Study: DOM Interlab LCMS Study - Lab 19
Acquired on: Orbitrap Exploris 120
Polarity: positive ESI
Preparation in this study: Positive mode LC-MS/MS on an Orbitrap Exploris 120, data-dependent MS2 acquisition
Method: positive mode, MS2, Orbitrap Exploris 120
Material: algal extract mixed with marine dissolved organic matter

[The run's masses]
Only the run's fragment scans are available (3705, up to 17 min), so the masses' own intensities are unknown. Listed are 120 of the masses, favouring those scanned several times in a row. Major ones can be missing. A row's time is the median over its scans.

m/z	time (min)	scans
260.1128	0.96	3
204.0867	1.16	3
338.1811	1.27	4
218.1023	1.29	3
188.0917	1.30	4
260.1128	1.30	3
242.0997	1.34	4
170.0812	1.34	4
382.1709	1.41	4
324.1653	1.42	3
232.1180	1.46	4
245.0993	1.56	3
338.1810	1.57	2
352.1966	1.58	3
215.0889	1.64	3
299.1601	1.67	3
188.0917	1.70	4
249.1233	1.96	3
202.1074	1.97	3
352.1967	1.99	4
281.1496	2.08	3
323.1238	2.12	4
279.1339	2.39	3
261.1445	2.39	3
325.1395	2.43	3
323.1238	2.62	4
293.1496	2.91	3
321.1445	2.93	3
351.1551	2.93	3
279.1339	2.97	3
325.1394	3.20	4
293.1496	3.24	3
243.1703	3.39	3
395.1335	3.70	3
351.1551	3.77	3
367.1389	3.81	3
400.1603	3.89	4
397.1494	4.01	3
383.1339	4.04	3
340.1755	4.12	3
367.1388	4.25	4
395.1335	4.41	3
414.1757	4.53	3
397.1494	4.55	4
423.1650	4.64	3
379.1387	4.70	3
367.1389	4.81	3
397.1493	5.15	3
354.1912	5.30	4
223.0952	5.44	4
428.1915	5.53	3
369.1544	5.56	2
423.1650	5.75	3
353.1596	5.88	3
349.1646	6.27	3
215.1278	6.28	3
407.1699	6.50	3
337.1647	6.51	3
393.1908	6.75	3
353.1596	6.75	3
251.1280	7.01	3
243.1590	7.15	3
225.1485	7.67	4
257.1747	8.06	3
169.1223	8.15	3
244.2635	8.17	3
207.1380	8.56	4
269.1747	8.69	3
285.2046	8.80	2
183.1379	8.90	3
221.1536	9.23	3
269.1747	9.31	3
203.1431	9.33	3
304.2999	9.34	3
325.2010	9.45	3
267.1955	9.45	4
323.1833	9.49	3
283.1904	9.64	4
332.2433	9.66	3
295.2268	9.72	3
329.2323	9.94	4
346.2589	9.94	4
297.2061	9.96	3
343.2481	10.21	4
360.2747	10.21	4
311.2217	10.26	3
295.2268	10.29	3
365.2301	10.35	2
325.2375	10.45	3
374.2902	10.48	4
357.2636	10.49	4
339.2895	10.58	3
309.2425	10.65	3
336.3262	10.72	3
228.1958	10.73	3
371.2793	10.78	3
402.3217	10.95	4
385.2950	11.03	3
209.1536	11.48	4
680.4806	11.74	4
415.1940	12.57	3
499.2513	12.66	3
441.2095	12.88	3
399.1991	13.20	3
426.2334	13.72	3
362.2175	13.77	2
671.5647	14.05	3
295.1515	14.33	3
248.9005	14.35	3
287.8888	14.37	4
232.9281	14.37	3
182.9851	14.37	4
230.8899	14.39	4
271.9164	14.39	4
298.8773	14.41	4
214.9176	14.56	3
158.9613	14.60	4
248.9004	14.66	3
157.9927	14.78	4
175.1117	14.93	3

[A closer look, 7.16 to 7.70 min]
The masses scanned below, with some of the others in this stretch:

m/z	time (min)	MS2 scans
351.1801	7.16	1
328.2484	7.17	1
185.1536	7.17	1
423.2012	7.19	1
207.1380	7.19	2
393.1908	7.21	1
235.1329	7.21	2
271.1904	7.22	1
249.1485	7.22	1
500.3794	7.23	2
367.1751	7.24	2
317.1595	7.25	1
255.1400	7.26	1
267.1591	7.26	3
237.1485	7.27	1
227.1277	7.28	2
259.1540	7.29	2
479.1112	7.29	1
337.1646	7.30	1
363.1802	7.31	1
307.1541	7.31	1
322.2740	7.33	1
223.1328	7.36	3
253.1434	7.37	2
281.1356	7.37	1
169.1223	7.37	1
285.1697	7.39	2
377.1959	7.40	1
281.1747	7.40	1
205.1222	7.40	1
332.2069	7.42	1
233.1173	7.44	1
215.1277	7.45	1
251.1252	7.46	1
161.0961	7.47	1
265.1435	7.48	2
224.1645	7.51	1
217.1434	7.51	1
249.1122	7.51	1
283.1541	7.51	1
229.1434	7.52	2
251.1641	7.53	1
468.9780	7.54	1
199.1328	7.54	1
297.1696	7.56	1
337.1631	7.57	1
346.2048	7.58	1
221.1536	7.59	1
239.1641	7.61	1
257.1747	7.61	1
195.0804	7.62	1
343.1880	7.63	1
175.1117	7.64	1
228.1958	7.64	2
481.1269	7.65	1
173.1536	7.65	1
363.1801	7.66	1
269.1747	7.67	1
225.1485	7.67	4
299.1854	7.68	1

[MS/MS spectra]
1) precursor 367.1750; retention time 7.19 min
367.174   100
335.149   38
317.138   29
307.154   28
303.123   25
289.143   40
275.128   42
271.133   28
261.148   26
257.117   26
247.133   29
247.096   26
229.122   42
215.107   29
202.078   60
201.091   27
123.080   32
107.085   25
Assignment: C19H27O7+; most likely C19H26O7 as [M+H]+. No structure assigned.
Peak formulas, by exact mass:
367.174 = C19H27O7+ precursor
335.149 = C18H23O6+ loss of CH4O
317.138 = C18H21O5+
307.154 = C17H23O5+ loss of C2H4O2
303.123 = C17H19O5+
289.143 = C17H21O4+ loss of C2H6O3
275.128 = C16H19O4+ loss of C3H8O3
271.133 = C17H19O3+
261.148 = C16H21O3+ loss of C3H6O4
257.117 = C16H17O3+
247.133 = C15H19O3+ loss of C4H8O4
247.096 = C14H15O4+ loss of C5H12O3
229.122 = C15H17O2+ loss of C4H10O5
215.107 = C14H15O2+ loss of C5H12O5
201.091 = C13H13O2+ loss of C6H14O5
107.085 = C8H11+

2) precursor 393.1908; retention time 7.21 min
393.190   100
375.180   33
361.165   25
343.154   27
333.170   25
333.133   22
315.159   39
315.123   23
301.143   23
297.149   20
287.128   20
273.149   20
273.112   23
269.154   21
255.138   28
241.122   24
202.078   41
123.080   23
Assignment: Ion formula C21H29O7+; adduct and structure open.
Peak formulas, by exact mass:
393.190 = C21H29O7+ precursor
375.180 = C21H27O6+ loss of H2O
361.165 = C20H25O6+ loss of CH4O
343.154 = C20H23O5+
333.170 = C19H25O5+ loss of C2H4O2
333.133 = C18H21O6+ loss of C3H8O
315.159 = C19H23O4+ loss of C2H6O3
315.123 = C18H19O5+
301.143 = C18H21O4+ loss of C3H8O3
297.149 = C19H21O3+
287.128 = C17H19O4+ loss of C4H10O3
273.149 = C17H21O3+ loss of C4H8O4
273.112 = C16H17O4+ loss of C5H12O3
269.154 = C18H21O2+ loss of C3H8O5
255.138 = C17H19O2+ loss of C4H10O5
241.122 = C16H17O2+ loss of C5H12O5

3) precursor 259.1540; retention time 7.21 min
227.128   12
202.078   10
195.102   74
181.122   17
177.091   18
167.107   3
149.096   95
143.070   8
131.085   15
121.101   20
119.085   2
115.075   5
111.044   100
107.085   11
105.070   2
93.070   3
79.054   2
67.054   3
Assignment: C13H23O5+; most likely C13H22O5 as [M+H]+. No structure assigned.
Candidates for C13H22O5 [M+H]+, with the chance of each:
dimethyl 6-oxoundecanedioate, COC(=O)CCCCC(=O)CCCCC(=O)OC, p=0.13
none of these, p=0.87
Peak formulas, by exact mass:
227.128 = C12H19O4+ loss of CH4O
195.102 = C11H15O3+
181.122 = C11H17O2+ loss of C2H6O3
177.091 = C11H13O2+
149.096 = C10H13O+
143.070 = C7H11O3+ loss of C6H12O2
131.085 = C10H11+
115.075 = C6H11O2+ loss of C7H12O3
111.044 = C6H7O2+ loss of C7H16O3
107.085 = C8H11+ loss of C5H12O5

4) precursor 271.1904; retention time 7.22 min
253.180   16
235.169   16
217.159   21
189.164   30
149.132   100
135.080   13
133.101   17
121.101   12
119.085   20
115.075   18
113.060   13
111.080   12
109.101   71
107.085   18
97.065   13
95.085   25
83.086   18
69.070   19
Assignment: C15H27O4+; most likely C15H26O4 as [M+H]+. No structure assigned.
Peak formulas, by exact mass:
253.180 = C15H25O3+ loss of H2O
235.169 = C15H23O2+ loss of 2 H2O
217.159 = C15H21O+ loss of 3 H2O
189.164 = C14H21+
149.132 = C11H17+ loss of C4H10O4
135.080 = C9H11O+
133.101 = C10H13+
119.085 = C9H11+
115.075 = C6H11O2+ loss of C9H16O2
113.060 = C6H9O2+ loss of C9H18O2
111.080 = C7H11O+ loss of C8H16O3
109.101 = C8H13+ loss of C7H14O4
107.085 = C8H11+ loss of C7H16O4
97.065 = C6H9O+ loss of C9H18O3
95.085 = C7H11+ loss of C8H16O4
83.086 = C6H11+ loss of C9H16O4
69.070 = C5H9+

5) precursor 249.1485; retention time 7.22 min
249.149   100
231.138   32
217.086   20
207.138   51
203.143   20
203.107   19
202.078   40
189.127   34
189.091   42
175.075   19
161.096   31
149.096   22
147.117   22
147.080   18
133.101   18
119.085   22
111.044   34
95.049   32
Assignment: Ion formula C15H21O3+; adduct and structure open.
Peak formulas, by exact mass:
249.149 = C15H21O3+ precursor
231.138 = C15H19O2+ loss of H2O
207.138 = C13H19O2+ loss of C2H2O
203.143 = C14H19O+ loss of CH2O2
203.107 = C13H15O2+ loss of C2H6O
189.127 = C13H17O+ loss of C2H4O2
189.091 = C12H13O2+ loss of C3H8O
175.075 = C11H11O2+ loss of C4H10O
161.096 = C11H13O+ loss of C4H8O2
149.096 = C10H13O+ loss of C5H8O2
147.117 = C11H15+ loss of C4H6O3
147.080 = C10H11O+ loss of C5H10O2
133.101 = C10H13+ loss of C5H8O3
119.085 = C9H11+ loss of C6H10O3
111.044 = C6H7O2+ loss of C9H14O
95.049 = C6H7O+ loss of C9H14O2

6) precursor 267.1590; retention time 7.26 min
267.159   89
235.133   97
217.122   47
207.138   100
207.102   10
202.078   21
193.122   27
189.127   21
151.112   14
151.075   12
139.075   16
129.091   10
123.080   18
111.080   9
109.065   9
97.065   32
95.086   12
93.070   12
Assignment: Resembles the [M+H]+ spectrum of Methyl jasmonate (CCC=CCC1C(=O)CCC1CC(=O)OC, m/z 225.1485); the precursor differs by +C2H2O. 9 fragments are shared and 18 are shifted. Ion C15H23O4+, neutral C15H22O4. The link is tentative.
Peak formulas, by exact mass:
267.159 = C15H23O4+ precursor
235.133 = C14H19O3+ loss of CH4O
217.122 = C14H17O2+
207.138 = C13H19O2+ loss of C2H4O2
207.102 = C12H15O3+ loss of C3H8O
193.122 = C12H17O2+ loss of C3H6O2
189.127 = C13H17O+ loss of C2H6O3
151.112 = C10H15O+ loss of C5H8O3
151.075 = C9H11O2+ loss of C6H12O2
139.075 = C8H11O2+ loss of C7H12O2
111.080 = C7H11O+ loss of C8H12O3
109.065 = C7H9O+ loss of C8H14O3
97.065 = C6H9O+ loss of C9H14O3
95.086 = C7H11+ loss of C8H12O4
93.070 = C7H9+ loss of C8H14O4

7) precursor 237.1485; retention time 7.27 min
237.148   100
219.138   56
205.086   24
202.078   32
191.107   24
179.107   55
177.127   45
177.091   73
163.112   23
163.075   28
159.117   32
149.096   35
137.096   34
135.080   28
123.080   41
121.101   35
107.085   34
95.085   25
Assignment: C14H21O3+; most likely C14H20O3 as [M+H]+. No structure assigned.
Peak formulas, by exact mass:
237.148 = C14H21O3+ precursor
219.138 = C14H19O2+ loss of H2O
191.107 = C12H15O2+ loss of C2H6O
179.107 = C11H15O2+ loss of C3H6O
177.127 = C12H17O+ loss of C2H4O2
177.091 = C11H13O2+ loss of C3H8O
163.112 = C11H15O+ loss of C3H6O2
163.075 = C10H11O2+ loss of C4H10O
159.117 = C12H15+ loss of C2H6O3
149.096 = C10H13O+ loss of C4H8O2
137.096 = C9H13O+ loss of C5H8O2
135.080 = C9H11O+ loss of C5H10O2
107.085 = C8H11+ loss of C6H10O3
95.085 = C7H11+ loss of C7H10O3

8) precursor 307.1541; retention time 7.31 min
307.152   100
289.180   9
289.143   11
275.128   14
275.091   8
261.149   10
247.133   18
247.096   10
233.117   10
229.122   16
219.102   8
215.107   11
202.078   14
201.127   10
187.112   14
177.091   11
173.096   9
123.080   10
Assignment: Ion formula C17H23O5+; adduct and structure open. This ion alone may not settle the call.
Peak formulas, by exact mass:
307.152 = C17H23O5+ precursor
289.143 = C17H21O4+ loss of H2O
275.128 = C16H19O4+ loss of CH4O
261.149 = C16H21O3+ loss of CH2O2
247.133 = C15H19O3+ loss of C2H4O2
247.096 = C14H15O4+ loss of C3H8O
233.117 = C14H17O3+ loss of C3H6O2
229.122 = C15H17O2+ loss of C2H6O3
219.102 = C13H15O3+ loss of C4H8O2
215.107 = C14H15O2+ loss of C3H8O3
201.127 = C14H17O+ loss of C3H6O4
187.112 = C13H15O+ loss of C4H8O4
177.091 = C11H13O2+ loss of C6H10O3
173.096 = C12H13O+ loss of C5H10O4

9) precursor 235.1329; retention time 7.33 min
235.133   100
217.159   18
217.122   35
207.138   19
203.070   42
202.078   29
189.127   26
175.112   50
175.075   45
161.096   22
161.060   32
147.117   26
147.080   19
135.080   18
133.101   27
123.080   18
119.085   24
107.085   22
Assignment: Ion formula C14H19O3+; adduct and structure open.
Peak formulas, by exact mass:
235.133 = C14H19O3+ precursor
217.122 = C14H17O2+ loss of H2O
207.138 = C13H19O2+ loss of CO
189.127 = C13H17O+ loss of CH2O2
175.112 = C12H15O+ loss of C2H4O2
175.075 = C11H11O2+ loss of C3H8O
161.096 = C11H13O+ loss of C3H6O2
161.060 = C10H9O2+ loss of C4H10O
147.117 = C11H15+ loss of C3H4O3
147.080 = C10H11O+ loss of C4H8O2
135.080 = C9H11O+ loss of C5H8O2
133.101 = C10H13+ loss of C4H6O3
119.085 = C9H11+ loss of C5H8O3
107.085 = C8H11+ loss of C6H8O3

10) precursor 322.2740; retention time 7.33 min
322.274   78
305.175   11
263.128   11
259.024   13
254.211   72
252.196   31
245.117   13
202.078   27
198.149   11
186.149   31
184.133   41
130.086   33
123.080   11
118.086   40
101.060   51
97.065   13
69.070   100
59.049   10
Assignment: Ion formula C20H36NO2+; adduct and structure open.
Peak formulas, by exact mass:
322.274 = C20H36NO2+ precursor
254.211 = C15H28NO2+ loss of C5H8
252.196 = C15H26NO2+ loss of C5H10
198.149 = C11H20NO2+ loss of C9H16
186.149 = C10H20NO2+ loss of C10H16
184.133 = C10H18NO2+ loss of C10H18
130.086 = C6H12NO2+ loss of C14H24
118.086 = C5H12NO2+
101.060 = C5H9O2+
97.065 = C6H9O+
69.070 = C5H9+
59.049 = C3H7O+

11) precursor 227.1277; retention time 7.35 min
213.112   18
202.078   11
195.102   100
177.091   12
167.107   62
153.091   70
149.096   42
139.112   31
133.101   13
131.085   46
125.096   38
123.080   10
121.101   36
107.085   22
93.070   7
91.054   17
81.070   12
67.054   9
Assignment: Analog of Methyl jasmonate (CCC=CCC1C(=O)CCC1CC(=O)OC); mass difference +1.9793, +O -CH2. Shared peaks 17, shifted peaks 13. Formula C12H18O4, [M+H]+. The formula is firmer than the structure.
Peak formulas, by exact mass:
195.102 = C11H15O3+ loss of CH4O
177.091 = C11H13O2+
167.107 = C10H15O2+ loss of C2H4O2
153.091 = C9H13O2+ loss of C3H6O2
149.096 = C10H13O+ loss of C2H6O3
133.101 = C10H13+ loss of C2H6O4
131.085 = C10H11+
125.096 = C8H13O+ loss of C4H6O3
107.085 = C8H11+ loss of C4H8O4
93.070 = C7H9+ loss of C5H10O4
91.054 = C7H7+ loss of C5H12O4
81.070 = C6H9+ loss of C6H10O4
67.054 = C5H7+ loss of C7H12O4

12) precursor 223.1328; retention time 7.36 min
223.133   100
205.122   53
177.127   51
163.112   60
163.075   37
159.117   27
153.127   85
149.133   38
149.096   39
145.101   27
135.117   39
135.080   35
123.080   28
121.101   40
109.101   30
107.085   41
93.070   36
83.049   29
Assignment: Ion formula C13H19O3+; adduct and structure open.
Peak formulas, by exact mass:
223.133 = C13H19O3+ precursor
205.122 = C13H17O2+ loss of H2O
177.127 = C12H17O+ loss of CH2O2
163.112 = C11H15O+ loss of C2H4O2
163.075 = C10H11O2+ loss of C3H8O
159.117 = C12H15+ loss of CH2O2 + H2O
153.127 = C10H17O+ loss of C3H2O2
149.133 = C11H17+ loss of C2H2O3
149.096 = C10H13O+ loss of C3H6O2
145.101 = C11H13+ loss of C2H6O3
135.117 = C10H15+ loss of C3H4O3
135.080 = C9H11O+ loss of C4H8O2
109.101 = C8H13+ loss of C5H6O3
107.085 = C8H11+ loss of C5H8O3
93.070 = C7H9+ loss of C6H10O3
83.049 = C5H7O+ loss of C8H12O2

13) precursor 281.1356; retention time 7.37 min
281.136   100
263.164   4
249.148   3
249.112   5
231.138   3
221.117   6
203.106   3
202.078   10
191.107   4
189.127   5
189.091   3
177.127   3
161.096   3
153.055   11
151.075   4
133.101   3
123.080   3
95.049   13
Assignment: Elutes with scan 3, and the two masses fit one molecule, C13H22O5, as [M+H]+ there and [M+Na]+ here. That would make the ion C13H22NaO5+.
Peak formulas, by exact mass:
281.136 = C13H22NaO5+ precursor
221.117 = C13H17O3+
203.106 = C13H15O2+
191.107 = C12H15O2+
189.127 = C13H17O+
189.091 = C12H13O2+
177.127 = C12H17O+
161.096 = C11H13O+
153.055 = C8H9O3+
151.075 = C9H11O2+
133.101 = C10H13+
95.049 = C6H7O+ loss of C7H15NaO4

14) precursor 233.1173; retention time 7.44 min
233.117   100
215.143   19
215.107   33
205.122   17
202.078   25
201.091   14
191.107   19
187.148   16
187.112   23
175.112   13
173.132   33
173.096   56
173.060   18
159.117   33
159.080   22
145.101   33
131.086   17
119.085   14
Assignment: Ion formula C14H17O3+; adduct and structure open.
Peak formulas, by exact mass:
233.117 = C14H17O3+ precursor
215.107 = C14H15O2+ loss of H2O
205.122 = C13H17O2+ loss of CO
201.091 = C13H13O2+ loss of CH4O
191.107 = C12H15O2+ loss of C2H2O
187.112 = C13H15O+ loss of CH2O2
175.112 = C12H15O+ loss of C2H2O2
173.096 = C12H13O+ loss of C2H4O2
173.060 = C11H9O2+ loss of C3H8O
159.117 = C12H15+ loss of C2H2O3
159.080 = C11H11O+ loss of C3H6O2
145.101 = C11H13+ loss of C3H4O3
131.086 = C10H11+ loss of C4H6O3
119.085 = C9H11+ loss of C5H6O3

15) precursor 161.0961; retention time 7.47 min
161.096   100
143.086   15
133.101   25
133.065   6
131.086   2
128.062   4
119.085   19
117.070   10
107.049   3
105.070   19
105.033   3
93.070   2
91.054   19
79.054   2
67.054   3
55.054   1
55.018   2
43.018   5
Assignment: Ion formula C11H13O+; adduct and structure open.
Peak formulas, by exact mass:
161.096 = C11H13O+ precursor
143.086 = C11H11+ loss of H2O
133.101 = C10H13+ loss of CO
133.065 = C9H9O+ loss of C2H4
131.086 = C10H11+ loss of CH2O
128.062 = C10H8+•
119.085 = C9H11+ loss of C2H2O
117.070 = C9H9+ loss of C2H4O
107.049 = C7H7O+ loss of C4H6
105.070 = C8H9+ loss of C3H4O
105.033 = C7H5O+ loss of C4H8
93.070 = C7H9+ loss of C4H4O
91.054 = C7H7+ loss of C4H6O
79.054 = C6H7+ loss of C5H6O
67.054 = C5H7+ loss of C6H6O
55.054 = C4H7+ loss of C7H6O
55.018 = C3H3O+ loss of C8H10
43.018 = C2H3O+ loss of C9H10

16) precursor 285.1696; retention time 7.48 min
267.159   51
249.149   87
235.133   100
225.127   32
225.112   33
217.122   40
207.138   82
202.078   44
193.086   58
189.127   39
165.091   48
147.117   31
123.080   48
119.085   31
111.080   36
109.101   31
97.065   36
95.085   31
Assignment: Ion formula C15H25O5+; adduct and structure open.
Peak formulas, by exact mass:
267.159 = C15H23O4+ loss of H2O
249.149 = C15H21O3+ loss of 2 H2O
235.133 = C14H19O3+
225.112 = C12H17O4+ loss of C3H8O
217.122 = C14H17O2+
207.138 = C13H19O2+ loss of C2H6O3
189.127 = C13H17O+
165.091 = C10H13O2+ loss of C5H12O3
147.117 = C11H15+ loss of C4H10O5
119.085 = C9H11+ loss of C6H14O5
111.080 = C7H11O+ loss of C8H14O4
109.101 = C8H13+ loss of C7H12O5
97.065 = C6H9O+ loss of C9H16O4
95.085 = C7H11+ loss of C8H14O5

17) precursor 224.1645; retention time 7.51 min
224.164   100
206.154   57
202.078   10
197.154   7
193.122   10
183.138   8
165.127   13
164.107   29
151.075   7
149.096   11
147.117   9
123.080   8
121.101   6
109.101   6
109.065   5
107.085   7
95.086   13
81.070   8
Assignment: Ion formula C13H22NO2+; adduct and structure open.
Peak formulas, by exact mass:
224.164 = C13H22NO2+ precursor
206.154 = C13H20NO+ loss of H2O
197.154 = C12H21O2+ loss of HCN
193.122 = C12H17O2+ loss of CH5N
183.138 = C11H19O2+ loss of C2H3N
165.127 = C11H17O+ loss of C2H5NO
164.107 = C10H14NO+ loss of C3H8O
151.075 = C9H11O2+ loss of C4H11N
149.096 = C10H13O+ loss of C3H9NO
147.117 = C11H15+ loss of C2H7NO2
109.101 = C8H13+ loss of C5H9NO2
109.065 = C7H9O+ loss of C6H13NO
107.085 = C8H11+ loss of C5H11NO2
95.086 = C7H11+ loss of C6H11NO2
81.070 = C6H9+ loss of C7H13NO2

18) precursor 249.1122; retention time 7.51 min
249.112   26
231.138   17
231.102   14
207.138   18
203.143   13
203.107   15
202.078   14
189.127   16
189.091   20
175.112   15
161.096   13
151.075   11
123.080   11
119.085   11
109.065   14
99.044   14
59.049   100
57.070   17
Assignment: Ion formula C14H17O4+; adduct and structure open.
Peak formulas, by exact mass:
249.112 = C14H17O4+ precursor
231.102 = C14H15O3+ loss of H2O
203.107 = C13H15O2+ loss of CH2O2
189.091 = C12H13O2+ loss of C2H4O2
175.112 = C12H15O+ loss of C2H2O3
161.096 = C11H13O+ loss of C3H4O3
151.075 = C9H11O2+ loss of C5H6O2
119.085 = C9H11+ loss of C5H6O4
109.065 = C7H9O+ loss of C7H8O3
99.044 = C5H7O2+ loss of C9H10O2
59.049 = C3H7O+ loss of C11H10O3
57.070 = C4H9+ loss of C10H8O4

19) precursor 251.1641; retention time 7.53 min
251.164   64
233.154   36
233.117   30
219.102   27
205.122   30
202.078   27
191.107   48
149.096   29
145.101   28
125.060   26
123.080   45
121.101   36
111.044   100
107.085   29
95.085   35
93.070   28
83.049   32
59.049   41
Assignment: C15H23O3+; most likely C15H22O3 as [M+H]+. No structure assigned.
Peak formulas, by exact mass:
251.164 = C15H23O3+ precursor
233.154 = C15H21O2+ loss of H2O
205.122 = C13H17O2+ loss of C2H6O
191.107 = C12H15O2+ loss of C3H8O
149.096 = C10H13O+ loss of C5H10O2
145.101 = C11H13+ loss of C4H10O3
125.060 = C7H9O2+ loss of C8H14O
111.044 = C6H7O2+ loss of C9H16O
107.085 = C8H11+ loss of C7H12O3
95.085 = C7H11+ loss of C8H12O3
93.070 = C7H9+ loss of C8H14O3
83.049 = C5H7O+ loss of C10H16O2
59.049 = C3H7O+ loss of C12H16O2

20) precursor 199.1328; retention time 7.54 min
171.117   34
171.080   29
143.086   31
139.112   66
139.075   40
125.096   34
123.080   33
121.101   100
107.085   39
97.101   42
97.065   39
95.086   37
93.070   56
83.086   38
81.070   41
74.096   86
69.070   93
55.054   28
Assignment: Ion formula C11H19O3+; adduct and structure open.
Peak formulas, by exact mass:
139.112 = C9H15O+ loss of C2H4O2
139.075 = C8H11O2+ loss of C3H8O
125.096 = C8H13O+ loss of C3H6O2
107.085 = C8H11+ loss of C3H8O3
97.101 = C7H13+ loss of C4H6O3
97.065 = C6H9O+ loss of C5H10O2
95.086 = C7H11+ loss of C4H8O3
93.070 = C7H9+ loss of C4H10O3
83.086 = C6H11+ loss of C5H8O3
81.070 = C6H9+ loss of C5H10O3
69.070 = C5H9+ loss of C6H10O3
55.054 = C4H7+ loss of C7H12O3

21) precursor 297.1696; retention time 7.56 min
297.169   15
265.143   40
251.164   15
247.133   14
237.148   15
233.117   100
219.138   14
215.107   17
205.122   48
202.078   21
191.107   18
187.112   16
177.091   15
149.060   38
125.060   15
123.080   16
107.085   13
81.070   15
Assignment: C16H25O5+; most likely C16H24O5 as [M+H]+. No structure assigned.
Peak formulas, by exact mass:
297.169 = C16H25O5+ precursor
265.143 = C15H21O4+ loss of CH4O
251.164 = C15H23O3+ loss of CH2O2
247.133 = C15H19O3+
237.148 = C14H21O3+ loss of C2H4O2
233.117 = C14H17O3+
219.138 = C14H19O2+ loss of C2H6O3
215.107 = C14H15O2+
205.122 = C13H17O2+ loss of C3H8O3
191.107 = C12H15O2+ loss of C4H10O3
187.112 = C13H15O+
177.091 = C11H13O2+ loss of C5H12O3
149.060 = C9H9O2+ loss of C7H16O3
125.060 = C7H9O2+ loss of C9H16O3
107.085 = C8H11+ loss of C8H14O5
81.070 = C6H9+

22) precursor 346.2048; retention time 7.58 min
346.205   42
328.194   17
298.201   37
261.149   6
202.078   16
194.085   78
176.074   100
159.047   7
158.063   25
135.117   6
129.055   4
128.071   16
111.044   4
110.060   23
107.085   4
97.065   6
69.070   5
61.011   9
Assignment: Tentative composition C17H32NO4S+.
Peak formulas, by exact mass:
346.205 = C17H32NO4S+ precursor
328.194 = C17H30NO3S+ loss of H2O
298.201 = C16H28NO4+ loss of CH4S
194.085 = C7H16NO3S+ loss of C10H16O
176.074 = C7H14NO2S+ loss of C10H18O2
159.047 = C7H11O2S+ loss of C10H21NO2
158.063 = C7H12NOS+ loss of C10H20O3
135.117 = C10H15+
129.055 = C6H9O3+
128.071 = C6H10NO2+
110.060 = C6H8NO+
97.065 = C6H9O+
69.070 = C5H9+
61.011 = C2H5S+

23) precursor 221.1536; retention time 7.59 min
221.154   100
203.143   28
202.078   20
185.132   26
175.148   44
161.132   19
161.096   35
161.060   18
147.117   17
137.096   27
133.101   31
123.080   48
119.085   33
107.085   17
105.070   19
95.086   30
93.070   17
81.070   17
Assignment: Ion formula C14H21O2+; adduct and structure open.
Peak formulas, by exact mass:
221.154 = C14H21O2+ precursor
203.143 = C14H19O+ loss of H2O
185.132 = C14H17+ loss of 2 H2O
175.148 = C13H19+ loss of CH2O2
161.132 = C12H17+ loss of C2H4O2
161.096 = C11H13O+ loss of C3H8O
147.117 = C11H15+ loss of C3H6O2
137.096 = C9H13O+ loss of C5H8O
133.101 = C10H13+ loss of C4H8O2
119.085 = C9H11+ loss of C5H10O2
107.085 = C8H11+ loss of C6H10O2
105.070 = C8H9+ loss of C6H12O2
95.086 = C7H11+ loss of C7H10O2
93.070 = C7H9+ loss of C7H12O2
81.070 = C6H9+ loss of C8H12O2

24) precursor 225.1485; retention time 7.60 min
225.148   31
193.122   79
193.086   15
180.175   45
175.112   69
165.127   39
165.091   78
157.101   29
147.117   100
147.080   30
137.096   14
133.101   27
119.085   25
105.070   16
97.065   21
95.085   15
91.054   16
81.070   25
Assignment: Ion formula C13H21O3+; adduct and structure open.
Peak formulas, by exact mass:
225.148 = C13H21O3+ precursor
193.122 = C12H17O2+ loss of CH4O
175.112 = C12H15O+
165.127 = C11H17O+ loss of C2H4O2
165.091 = C10H13O2+ loss of C3H8O
157.101 = C12H13+
147.117 = C11H15+ loss of C2H6O3
147.080 = C10H11O+
137.096 = C9H13O+ loss of C4H8O2
133.101 = C10H13+ loss of C3H8O3
119.085 = C9H11+ loss of C4H10O3
105.070 = C8H9+ loss of C5H12O3
97.065 = C6H9O+ loss of C7H12O2
95.085 = C7H11+ loss of C6H10O3
91.054 = C7H7+ loss of C6H14O3
81.070 = C6H9+ loss of C7H12O3

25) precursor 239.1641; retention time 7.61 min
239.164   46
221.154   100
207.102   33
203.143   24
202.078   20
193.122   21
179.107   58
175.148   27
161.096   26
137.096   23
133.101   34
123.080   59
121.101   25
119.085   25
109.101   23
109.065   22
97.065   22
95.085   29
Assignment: Ion formula C14H23O3+; adduct and structure open.
Peak formulas, by exact mass:
239.164 = C14H23O3+ precursor
221.154 = C14H21O2+ loss of H2O
203.143 = C14H19O+ loss of 2 H2O
193.122 = C12H17O2+ loss of C2H6O
179.107 = C11H15O2+ loss of C3H8O
175.148 = C13H19+ loss of CH2O2 + H2O
161.096 = C11H13O+
137.096 = C9H13O+ loss of C5H10O2
133.101 = C10H13+ loss of C4H10O3
119.085 = C9H11+ loss of C5H12O3
109.101 = C8H13+ loss of C6H10O3
109.065 = C7H9O+ loss of C7H14O2
97.065 = C6H9O+ loss of C8H14O2
95.085 = C7H11+ loss of C7H12O3

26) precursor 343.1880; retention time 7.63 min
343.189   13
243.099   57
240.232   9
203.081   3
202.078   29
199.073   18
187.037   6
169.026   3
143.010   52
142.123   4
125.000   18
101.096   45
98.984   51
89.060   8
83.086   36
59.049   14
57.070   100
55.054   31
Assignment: C14H32O7P+; most likely C14H31O7P as [M+H]+. No structure assigned.
Peak formulas, by exact mass:
343.189 = C14H32O7P+ precursor
243.099 = C8H20O6P+ loss of C6H12O
199.073 = C6H16O5P+ loss of C8H16O2
187.037 = C4H12O6P+ loss of C10H20O
143.010 = C2H8O5P+
125.000 = C2H6O4P+
101.096 = C6H13O+
98.984 = H4O4P+
89.060 = C4H9O2+
83.086 = C6H11+
59.049 = C3H7O+
57.070 = C4H9+
55.054 = C4H7+

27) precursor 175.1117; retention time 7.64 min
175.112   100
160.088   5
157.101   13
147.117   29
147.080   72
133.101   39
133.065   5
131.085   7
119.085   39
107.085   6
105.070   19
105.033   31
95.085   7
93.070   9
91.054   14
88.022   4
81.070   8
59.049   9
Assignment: Ion formula C12H15O+; adduct and structure open.
Peak formulas, by exact mass:
175.112 = C12H15O+ precursor
157.101 = C12H13+ loss of H2O
147.117 = C11H15+ loss of CO
147.080 = C10H11O+ loss of C2H4
133.101 = C10H13+ loss of C2H2O
133.065 = C9H9O+ loss of C3H6
131.085 = C10H11+ loss of C2H4O
119.085 = C9H11+ loss of C3H4O
107.085 = C8H11+ loss of C4H4O
105.070 = C8H9+ loss of C4H6O
105.033 = C7H5O+ loss of C5H10
95.085 = C7H11+ loss of C5H4O
93.070 = C7H9+ loss of C5H6O
91.054 = C7H7+ loss of C5H8O
81.070 = C6H9+ loss of C6H6O
59.049 = C3H7O+ loss of C9H8

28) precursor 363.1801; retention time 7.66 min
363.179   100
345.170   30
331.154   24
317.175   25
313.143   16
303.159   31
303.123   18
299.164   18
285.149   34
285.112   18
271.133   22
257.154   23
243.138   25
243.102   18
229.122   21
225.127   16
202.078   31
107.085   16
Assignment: C20H27O6+; most likely C20H26O6 as [M+H]+. No structure assigned.
Peak formulas, by exact mass:
363.179 = C20H27O6+ precursor
345.170 = C20H25O5+ loss of H2O
331.154 = C19H23O5+ loss of CH4O
317.175 = C19H25O4+ loss of CH2O2
313.143 = C19H21O4+
303.159 = C18H23O4+ loss of C2H4O2
303.123 = C17H19O5+ loss of C3H8O
299.164 = C19H23O3+ loss of CH2O2 + H2O
285.149 = C18H21O3+ loss of C2H6O3
285.112 = C17H17O4+
271.133 = C17H19O3+ loss of C3H8O3
257.154 = C17H21O2+ loss of C3H6O4
243.138 = C16H19O2+ loss of C4H8O4
243.102 = C15H15O3+ loss of C5H12O3
229.122 = C15H17O2+ loss of C5H10O4
225.127 = C16H17O+ loss of C4H10O5
107.085 = C8H11+

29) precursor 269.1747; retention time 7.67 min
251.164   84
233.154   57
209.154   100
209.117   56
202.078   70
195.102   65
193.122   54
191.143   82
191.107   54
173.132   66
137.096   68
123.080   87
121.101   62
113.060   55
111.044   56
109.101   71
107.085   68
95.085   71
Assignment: C15H25O4+; most likely C15H24O4 as [M+H]+. No structure assigned.
Candidates for C15H24O4 [M+H]+, with the chance of each:
CC(=O)OC(C)CCC12OOC(C=C1C)CC2(C)C, p=0.06
CC(=O)OC(C)C=CC12OC(CC1(C)C)CC2(C)O, p=0.04
none of these, p=0.90
Peak formulas, by exact mass:
251.164 = C15H23O3+ loss of H2O
233.154 = C15H21O2+ loss of 2 H2O
209.154 = C13H21O2+ loss of C2H4O2
209.117 = C12H17O3+ loss of C3H8O
195.102 = C11H15O3+ loss of C4H10O
193.122 = C12H17O2+ loss of C3H8O2
191.143 = C13H19O+ loss of C2H6O3
191.107 = C12H15O2+
173.132 = C13H17+
137.096 = C9H13O+ loss of C6H12O3
113.060 = C6H9O2+ loss of C9H16O2
111.044 = C6H7O2+ loss of C9H18O2
109.101 = C8H13+ loss of C7H12O4
107.085 = C8H11+ loss of C7H14O4
95.085 = C7H11+ loss of C8H14O4

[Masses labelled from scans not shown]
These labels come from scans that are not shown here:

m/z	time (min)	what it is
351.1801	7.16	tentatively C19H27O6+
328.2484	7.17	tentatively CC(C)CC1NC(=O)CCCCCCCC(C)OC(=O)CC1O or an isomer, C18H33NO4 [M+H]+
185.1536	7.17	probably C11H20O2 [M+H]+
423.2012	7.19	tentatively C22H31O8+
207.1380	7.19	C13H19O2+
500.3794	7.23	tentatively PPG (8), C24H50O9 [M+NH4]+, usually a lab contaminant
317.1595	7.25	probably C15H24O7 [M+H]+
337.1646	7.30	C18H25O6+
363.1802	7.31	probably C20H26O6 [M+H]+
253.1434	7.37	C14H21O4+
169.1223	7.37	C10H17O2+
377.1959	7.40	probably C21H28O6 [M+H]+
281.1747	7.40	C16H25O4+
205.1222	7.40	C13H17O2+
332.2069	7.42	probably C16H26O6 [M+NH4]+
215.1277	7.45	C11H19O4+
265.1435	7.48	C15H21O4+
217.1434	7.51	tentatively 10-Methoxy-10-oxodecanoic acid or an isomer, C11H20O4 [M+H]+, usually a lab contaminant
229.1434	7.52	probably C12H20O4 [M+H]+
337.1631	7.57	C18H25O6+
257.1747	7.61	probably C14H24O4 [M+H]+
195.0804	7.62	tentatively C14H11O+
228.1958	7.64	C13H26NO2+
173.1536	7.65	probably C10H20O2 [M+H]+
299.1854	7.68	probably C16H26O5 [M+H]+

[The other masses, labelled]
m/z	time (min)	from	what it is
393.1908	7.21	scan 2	C21H29O7+
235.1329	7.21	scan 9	C14H19O3+
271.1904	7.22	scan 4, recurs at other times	probably C15H26O4 [M+H]+ (perhaps background, or a peak's tail)
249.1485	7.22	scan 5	C15H21O3+
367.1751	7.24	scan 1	probably C19H26O7 [M+H]+
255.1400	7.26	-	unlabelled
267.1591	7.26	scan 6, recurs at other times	probably C15H22O4 [M+H]+ (perhaps background, or a peak's tail)
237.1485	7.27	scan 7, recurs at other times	probably C14H20O3 [M+H]+ (perhaps background, or a peak's tail)
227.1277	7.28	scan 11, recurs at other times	probably C12H18O4 [M+H]+ (perhaps background, or a peak's tail)
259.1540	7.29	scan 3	probably C13H22O5 [M+H]+
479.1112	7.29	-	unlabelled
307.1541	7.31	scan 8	probably C17H23O5+
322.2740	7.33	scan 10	C20H36NO2+
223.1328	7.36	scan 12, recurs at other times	C13H19O3+ (perhaps background, or a peak's tail)
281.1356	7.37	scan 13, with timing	probably [M+Na]+ of the molecule that gives 259.1540 (C13H22O5)
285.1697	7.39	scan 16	C15H25O5+
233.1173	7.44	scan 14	C14H17O3+
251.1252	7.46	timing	probably [M+Na]+ of the molecule that gives 229.1434 (C12H20O4)
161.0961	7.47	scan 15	C11H13O+
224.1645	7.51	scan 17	C13H22NO2+
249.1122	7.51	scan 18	C14H17O4+
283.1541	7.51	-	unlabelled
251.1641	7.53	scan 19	probably C15H22O3 [M+H]+
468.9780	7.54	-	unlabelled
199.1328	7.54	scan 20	C11H19O3+
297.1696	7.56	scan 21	probably C16H24O5 [M+H]+
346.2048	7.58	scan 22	tentatively C17H32NO4S+
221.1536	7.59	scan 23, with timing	probably [M+H-2H2O]+ of the molecule that gives 257.1747 (C14H24O4)
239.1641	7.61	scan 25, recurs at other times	C14H23O3+ (perhaps background, or a peak's tail)
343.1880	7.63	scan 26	probably C14H31O7P [M+H]+
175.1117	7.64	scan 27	C12H15O+
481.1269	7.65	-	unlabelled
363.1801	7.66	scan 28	probably C20H26O6 [M+H]+
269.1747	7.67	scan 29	probably C15H24O4 [M+H]+
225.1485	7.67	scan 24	C13H21O3+

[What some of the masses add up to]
- At 7.29 min, 2 masses probably come from one molecule, C13H22O5: 259.1540 [M+H]+ and 281.1356 [M+Na]+.
- At 7.52 min, 2 masses probably come from one molecule, C12H20O4: 229.1434 [M+H]+ and 251.1252 [M+Na]+.
- At 7.61 min, 2 masses probably come from one molecule, C14H24O4: 257.1747 [M+H]+ and 221.1536 [M+H-2H2O]+.